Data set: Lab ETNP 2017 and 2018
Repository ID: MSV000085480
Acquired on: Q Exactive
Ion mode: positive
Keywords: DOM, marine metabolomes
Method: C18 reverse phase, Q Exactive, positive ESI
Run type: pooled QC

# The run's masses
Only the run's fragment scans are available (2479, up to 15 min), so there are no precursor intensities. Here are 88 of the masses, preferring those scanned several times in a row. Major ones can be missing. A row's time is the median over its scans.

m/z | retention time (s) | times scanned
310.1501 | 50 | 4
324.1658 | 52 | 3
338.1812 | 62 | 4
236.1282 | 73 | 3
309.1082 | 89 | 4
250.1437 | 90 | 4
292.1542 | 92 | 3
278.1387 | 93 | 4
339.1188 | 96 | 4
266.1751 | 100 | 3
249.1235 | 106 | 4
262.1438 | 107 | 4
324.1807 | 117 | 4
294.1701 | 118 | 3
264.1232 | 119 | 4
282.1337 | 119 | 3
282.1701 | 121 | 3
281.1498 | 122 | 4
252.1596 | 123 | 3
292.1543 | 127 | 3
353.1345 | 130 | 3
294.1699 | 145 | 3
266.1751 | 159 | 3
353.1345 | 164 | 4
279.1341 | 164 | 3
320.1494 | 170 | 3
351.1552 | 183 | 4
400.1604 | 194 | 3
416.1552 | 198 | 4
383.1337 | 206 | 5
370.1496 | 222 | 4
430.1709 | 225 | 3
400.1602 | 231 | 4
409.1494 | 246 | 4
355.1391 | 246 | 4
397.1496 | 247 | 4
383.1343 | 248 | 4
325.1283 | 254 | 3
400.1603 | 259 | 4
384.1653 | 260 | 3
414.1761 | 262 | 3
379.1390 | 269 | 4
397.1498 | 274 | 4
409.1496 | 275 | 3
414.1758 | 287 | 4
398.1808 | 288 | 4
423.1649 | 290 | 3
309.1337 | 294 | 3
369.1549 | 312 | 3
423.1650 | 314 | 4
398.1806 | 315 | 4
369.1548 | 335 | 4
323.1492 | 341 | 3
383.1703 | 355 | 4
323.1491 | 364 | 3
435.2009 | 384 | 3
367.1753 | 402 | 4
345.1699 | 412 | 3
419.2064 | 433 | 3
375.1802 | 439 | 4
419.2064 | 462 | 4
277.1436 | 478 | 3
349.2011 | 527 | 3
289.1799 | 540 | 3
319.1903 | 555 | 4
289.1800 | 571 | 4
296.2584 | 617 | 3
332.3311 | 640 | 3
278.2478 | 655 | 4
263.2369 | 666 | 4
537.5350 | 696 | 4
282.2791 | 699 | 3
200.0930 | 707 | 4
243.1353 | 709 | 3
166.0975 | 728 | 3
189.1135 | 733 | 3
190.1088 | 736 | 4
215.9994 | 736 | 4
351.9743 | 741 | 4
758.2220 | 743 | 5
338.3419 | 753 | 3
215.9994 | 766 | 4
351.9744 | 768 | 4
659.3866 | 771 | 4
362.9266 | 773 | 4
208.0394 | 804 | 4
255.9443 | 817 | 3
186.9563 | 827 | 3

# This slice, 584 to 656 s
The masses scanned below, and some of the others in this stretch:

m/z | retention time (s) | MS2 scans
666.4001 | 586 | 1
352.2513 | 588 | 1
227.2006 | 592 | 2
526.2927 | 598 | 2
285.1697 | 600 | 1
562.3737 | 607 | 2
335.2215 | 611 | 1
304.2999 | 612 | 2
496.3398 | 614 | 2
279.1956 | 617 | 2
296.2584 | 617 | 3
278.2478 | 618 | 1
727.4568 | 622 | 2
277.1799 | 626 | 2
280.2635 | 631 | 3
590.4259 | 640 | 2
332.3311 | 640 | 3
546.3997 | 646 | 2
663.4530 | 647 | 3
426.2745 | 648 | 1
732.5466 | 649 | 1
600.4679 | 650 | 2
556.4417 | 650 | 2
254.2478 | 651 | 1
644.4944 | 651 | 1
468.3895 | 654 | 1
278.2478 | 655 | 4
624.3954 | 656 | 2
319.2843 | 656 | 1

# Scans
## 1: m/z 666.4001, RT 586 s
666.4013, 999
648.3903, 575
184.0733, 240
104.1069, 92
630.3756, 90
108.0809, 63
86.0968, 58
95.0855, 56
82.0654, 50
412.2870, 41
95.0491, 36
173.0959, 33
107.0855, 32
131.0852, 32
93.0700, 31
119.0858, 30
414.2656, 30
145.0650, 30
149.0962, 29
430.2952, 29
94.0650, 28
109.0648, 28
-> Losses from the precursor: H2O to 648.3903. Fragments with one fitting formula: 149.0962 C10H13O+, 131.0852 C10H11+, 119.0858 C9H11+, 108.0809 C7H10N+, 107.0855 C8H11+, 104.1069 C5H14NO+, 95.0855 C7H11+, 95.0491 C6H7O+, 93.0700 C7H9+, 86.0968 C5H12N+, 82.0654 C5H8N+.

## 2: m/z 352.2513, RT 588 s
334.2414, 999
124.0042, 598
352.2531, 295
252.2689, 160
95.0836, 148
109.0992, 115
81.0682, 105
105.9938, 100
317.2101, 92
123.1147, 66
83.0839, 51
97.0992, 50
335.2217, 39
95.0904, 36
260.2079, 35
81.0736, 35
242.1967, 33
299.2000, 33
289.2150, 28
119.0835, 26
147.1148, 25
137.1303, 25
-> Tentative composition C17H38NO4S+. The call may need more than this one scan.
Fragment ions: 352.2531 precursor; 334.2414 C17H36NO3S+ loss of H2O; 252.2689 C17H34N+

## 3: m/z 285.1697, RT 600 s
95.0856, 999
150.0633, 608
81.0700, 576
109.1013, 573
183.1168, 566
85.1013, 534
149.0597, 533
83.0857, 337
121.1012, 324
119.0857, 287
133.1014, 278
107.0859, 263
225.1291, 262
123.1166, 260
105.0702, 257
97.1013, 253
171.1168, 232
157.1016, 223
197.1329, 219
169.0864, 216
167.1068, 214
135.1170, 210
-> Likely formula C15H24O5 ([M+H]+, ion C15H25O5+).
Fragment ions: 183.1168 C14H15+; 171.1168 C13H15+; 169.0864 C9H13O3+ loss of C6H12O2; 167.1068 C10H15O2+ loss of C5H10O3; 157.1016 C12H13+; 149.0597 C9H9O2+; 135.1170 C10H15+ loss of C5H10O5; 133.1014 C10H13+ loss of C5H12O5; 123.1166 C9H15+ loss of C6H10O5; 121.1012 C9H13+ loss of C6H12O5; 119.0857 C9H11+ loss of C6H14O5; 109.1013 C8H13+ loss of C7H12O5; 107.0859 C8H11+ loss of C7H14O5; 105.0702 C8H9+ loss of C7H16O5; 97.1013 C7H13+ loss of C8H12O5; 95.0856 C7H11+ loss of C8H14O5; 85.1013 C6H13+; 83.0857 C6H11+; 81.0700 C6H9+

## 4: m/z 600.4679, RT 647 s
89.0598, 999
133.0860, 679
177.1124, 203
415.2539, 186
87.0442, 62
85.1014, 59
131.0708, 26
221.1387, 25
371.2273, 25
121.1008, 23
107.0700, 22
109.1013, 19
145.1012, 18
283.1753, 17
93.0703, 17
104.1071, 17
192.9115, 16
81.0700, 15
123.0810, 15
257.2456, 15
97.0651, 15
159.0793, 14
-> [M+NH4]+ of C30H62O10; probably Polidocanol, CCCCCCCCCCCCOCCOCCOCCOCCOCCOCCOCCOCCOCCO or a near isomer. Likely class: Organooxygen compounds.
Fragment ions: 415.2539 C18H39O10+ loss of C12H27N; 177.1124 C8H17O4+; 133.0860 C6H13O3+; 89.0598 C4H9O2+; 87.0442 C4H7O2+; 85.1014 C6H13+

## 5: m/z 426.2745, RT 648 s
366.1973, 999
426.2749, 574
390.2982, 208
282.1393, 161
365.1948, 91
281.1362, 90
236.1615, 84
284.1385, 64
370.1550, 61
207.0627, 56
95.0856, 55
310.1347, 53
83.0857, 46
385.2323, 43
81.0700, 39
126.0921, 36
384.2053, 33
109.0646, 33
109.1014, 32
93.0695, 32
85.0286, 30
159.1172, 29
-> Losses from the precursor: HCl to 390.2982. Fragments with one fitting formula: 95.0856 C7H11+.

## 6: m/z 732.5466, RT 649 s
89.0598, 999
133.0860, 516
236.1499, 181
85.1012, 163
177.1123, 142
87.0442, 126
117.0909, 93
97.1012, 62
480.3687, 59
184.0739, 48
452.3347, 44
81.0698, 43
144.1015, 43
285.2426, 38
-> [M+NH4]+ of C36H74O13; a weak lead is CCCCCCCCCCCCOCCOCCOCCOCCOCCOCCOCCOCCOCCOCCOCCOCCO or something close to it. Likely class: Organooxygen compounds.
Fragment ions: 236.1499 C10H22NO5+; 177.1123 C8H17O4+; 133.0860 C6H13O3+; 117.0909 C6H13O2+; 97.1012 C7H13+; 89.0598 C4H9O2+; 87.0442 C4H7O2+; 85.1012 C6H13+; 81.0698 C6H9+

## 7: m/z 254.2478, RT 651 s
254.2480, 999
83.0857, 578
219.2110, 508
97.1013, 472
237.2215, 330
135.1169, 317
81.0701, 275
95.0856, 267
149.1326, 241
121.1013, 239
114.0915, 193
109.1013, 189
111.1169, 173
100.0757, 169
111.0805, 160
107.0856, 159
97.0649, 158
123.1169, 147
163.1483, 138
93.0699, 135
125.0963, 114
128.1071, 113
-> Likely formula C16H31NO ([M+H]+, ion C16H32NO+). Likely class: Fatty Acyls.
Fragment ions: 254.2480 precursor; 237.2215 C16H29O+ loss of NH3; 219.2110 C16H27+ loss of H2O + NH3; 135.1169 C10H15+; 128.1071 C7H14NO+ loss of C9H18; 125.0963 C8H13O+ loss of C8H19N; 123.1169 C9H15+ loss of C7H17NO; 121.1013 C9H13+; 114.0915 C6H12NO+ loss of C10H20; 111.1169 C8H15+ loss of C8H17NO; 111.0805 C7H11O+ loss of C9H21N; 109.1013 C8H13+ loss of C8H19NO; 107.0856 C8H11+; 100.0757 C5H10NO+ loss of C11H22; 97.1013 C7H13+ loss of C9H19NO; 97.0649 C6H9O+ loss of C10H23N; 95.0856 C7H11+ loss of C9H21NO; 93.0699 C7H9+; 83.0857 C6H11+ loss of C10H21NO; 81.0701 C6H9+ loss of C10H23NO

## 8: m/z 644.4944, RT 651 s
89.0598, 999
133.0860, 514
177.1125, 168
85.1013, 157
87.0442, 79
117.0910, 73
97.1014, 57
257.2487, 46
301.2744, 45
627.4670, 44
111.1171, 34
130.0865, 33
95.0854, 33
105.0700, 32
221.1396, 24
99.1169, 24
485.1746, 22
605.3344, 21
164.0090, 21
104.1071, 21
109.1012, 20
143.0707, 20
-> [M+NH4]+ of C32H66O11; a weak lead is CCCCCCCCCCCCOCCOCCOCCOCCOCCOCCOCCOCCOCCOCCO or something close to it. Likely class: Organooxygen compounds.
Fragment ions: 627.4670 C32H67O11+ loss of NH3; 301.2744 C18H37O3+; 257.2487 C16H33O2+; 177.1125 C8H17O4+; 133.0860 C6H13O3+; 117.0910 C6H13O2+; 97.1014 C7H13+; 89.0598 C4H9O2+; 87.0442 C4H7O2+; 85.1013 C6H13+

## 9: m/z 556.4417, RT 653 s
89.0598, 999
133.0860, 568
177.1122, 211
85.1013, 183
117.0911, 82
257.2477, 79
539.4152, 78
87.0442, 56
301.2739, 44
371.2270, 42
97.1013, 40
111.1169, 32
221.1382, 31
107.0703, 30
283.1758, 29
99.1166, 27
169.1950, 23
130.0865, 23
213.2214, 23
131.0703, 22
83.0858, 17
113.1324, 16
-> [M+NH4]+ of C28H58O9; a weak lead is Octaethylene glycol monododecyl ether, CCCCCCCCCCCCOCCOCCOCCOCCOCCOCCOCCOCCO or something close to it.
Fragment ions: 539.4152 C28H59O9+ loss of NH3; 371.2270 C16H35O9+ loss of C12H27N; 301.2739 C18H37O3+; 257.2477 C16H33O2+; 177.1122 C8H17O4+; 133.0860 C6H13O3+; 117.0911 C6H13O2+; 89.0598 C4H9O2+; 87.0442 C4H7O2+; 85.1013 C6H13+

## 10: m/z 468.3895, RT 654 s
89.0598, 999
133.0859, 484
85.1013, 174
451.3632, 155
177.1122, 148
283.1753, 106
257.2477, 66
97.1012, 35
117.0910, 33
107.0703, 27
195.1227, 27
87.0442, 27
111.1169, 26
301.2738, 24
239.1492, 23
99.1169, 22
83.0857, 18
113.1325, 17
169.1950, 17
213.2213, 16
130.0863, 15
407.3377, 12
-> Likely formula C24H50O7 ([M+NH4]+, ion C24H54NO7+).
Fragment ions: 451.3632 C24H51O7+ loss of NH3; 283.1753 C12H27O7+ loss of C12H27N; 257.2477 C16H33O2+; 85.1013 C6H13+
Candidates for C24H50O7 [M+NH4]+, with the chance of each: 38% Hexaethylene glycol monododecyl ether, CCCCCCCCCCCCOCCOCCOCCOCCOCCOCCO; 5% CCCCCCCCCCC(C)OCCOCCOCCOCCOCCOCCO (in silico); 57% other

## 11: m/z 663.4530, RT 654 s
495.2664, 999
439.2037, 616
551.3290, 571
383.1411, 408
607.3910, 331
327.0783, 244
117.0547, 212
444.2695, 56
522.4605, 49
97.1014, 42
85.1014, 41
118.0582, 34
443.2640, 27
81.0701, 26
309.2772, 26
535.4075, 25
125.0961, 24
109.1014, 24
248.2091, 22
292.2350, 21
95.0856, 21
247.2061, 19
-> Losses from the precursor: C4H8 to 607.3910. Fragments with one fitting formula: 117.0547 C5H9O3+. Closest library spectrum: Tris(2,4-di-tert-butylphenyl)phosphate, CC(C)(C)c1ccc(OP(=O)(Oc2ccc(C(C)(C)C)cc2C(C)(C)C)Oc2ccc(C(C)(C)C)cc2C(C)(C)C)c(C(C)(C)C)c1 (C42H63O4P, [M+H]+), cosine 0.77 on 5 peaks; too weak to name it.

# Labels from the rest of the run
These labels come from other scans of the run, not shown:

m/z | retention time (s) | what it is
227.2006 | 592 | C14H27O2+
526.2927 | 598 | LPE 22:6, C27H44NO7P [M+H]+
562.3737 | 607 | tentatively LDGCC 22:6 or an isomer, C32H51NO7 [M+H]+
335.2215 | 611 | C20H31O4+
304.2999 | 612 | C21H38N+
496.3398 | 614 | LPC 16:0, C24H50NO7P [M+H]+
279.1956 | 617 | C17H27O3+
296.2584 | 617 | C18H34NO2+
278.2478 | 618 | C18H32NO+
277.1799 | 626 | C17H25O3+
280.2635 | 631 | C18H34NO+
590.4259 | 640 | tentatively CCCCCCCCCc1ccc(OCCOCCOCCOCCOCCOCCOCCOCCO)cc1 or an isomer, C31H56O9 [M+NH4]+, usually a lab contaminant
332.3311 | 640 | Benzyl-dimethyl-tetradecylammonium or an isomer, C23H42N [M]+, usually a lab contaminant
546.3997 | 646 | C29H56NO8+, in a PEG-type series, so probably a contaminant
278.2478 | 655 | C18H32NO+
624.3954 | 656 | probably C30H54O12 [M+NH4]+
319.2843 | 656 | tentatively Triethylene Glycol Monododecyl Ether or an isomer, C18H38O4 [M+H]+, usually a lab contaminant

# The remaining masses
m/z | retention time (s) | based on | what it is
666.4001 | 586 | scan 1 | unknown
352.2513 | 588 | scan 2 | tentatively C17H38NO4S+
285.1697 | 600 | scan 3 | probably C15H24O5 [M+H]+
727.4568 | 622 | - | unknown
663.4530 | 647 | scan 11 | unknown
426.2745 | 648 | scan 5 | unknown
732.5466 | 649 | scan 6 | tentatively CCCCCCCCCCCCOCCOCCOCCOCCOCCOCCOCCOCCOCCOCCOCCOCCO or an isomer, C36H74O13 [M+NH4]+, usually a lab contaminant
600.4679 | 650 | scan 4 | likely Polidocanol or an isomer, C30H62O10 [M+NH4]+, usually a lab contaminant
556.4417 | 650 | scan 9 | tentatively Octaethylene glycol monododecyl ether or an isomer, C28H58O9 [M+NH4]+, usually a lab contaminant
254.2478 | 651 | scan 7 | probably C16H31NO [M+H]+
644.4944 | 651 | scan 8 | tentatively CCCCCCCCCCCCOCCOCCOCCOCCOCCOCCOCCOCCOCCOCCO or an isomer, C32H66O11 [M+NH4]+, usually a lab contaminant
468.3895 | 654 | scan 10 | probably C24H50O7 [M+NH4]+, in a PEG-type series, so probably a contaminant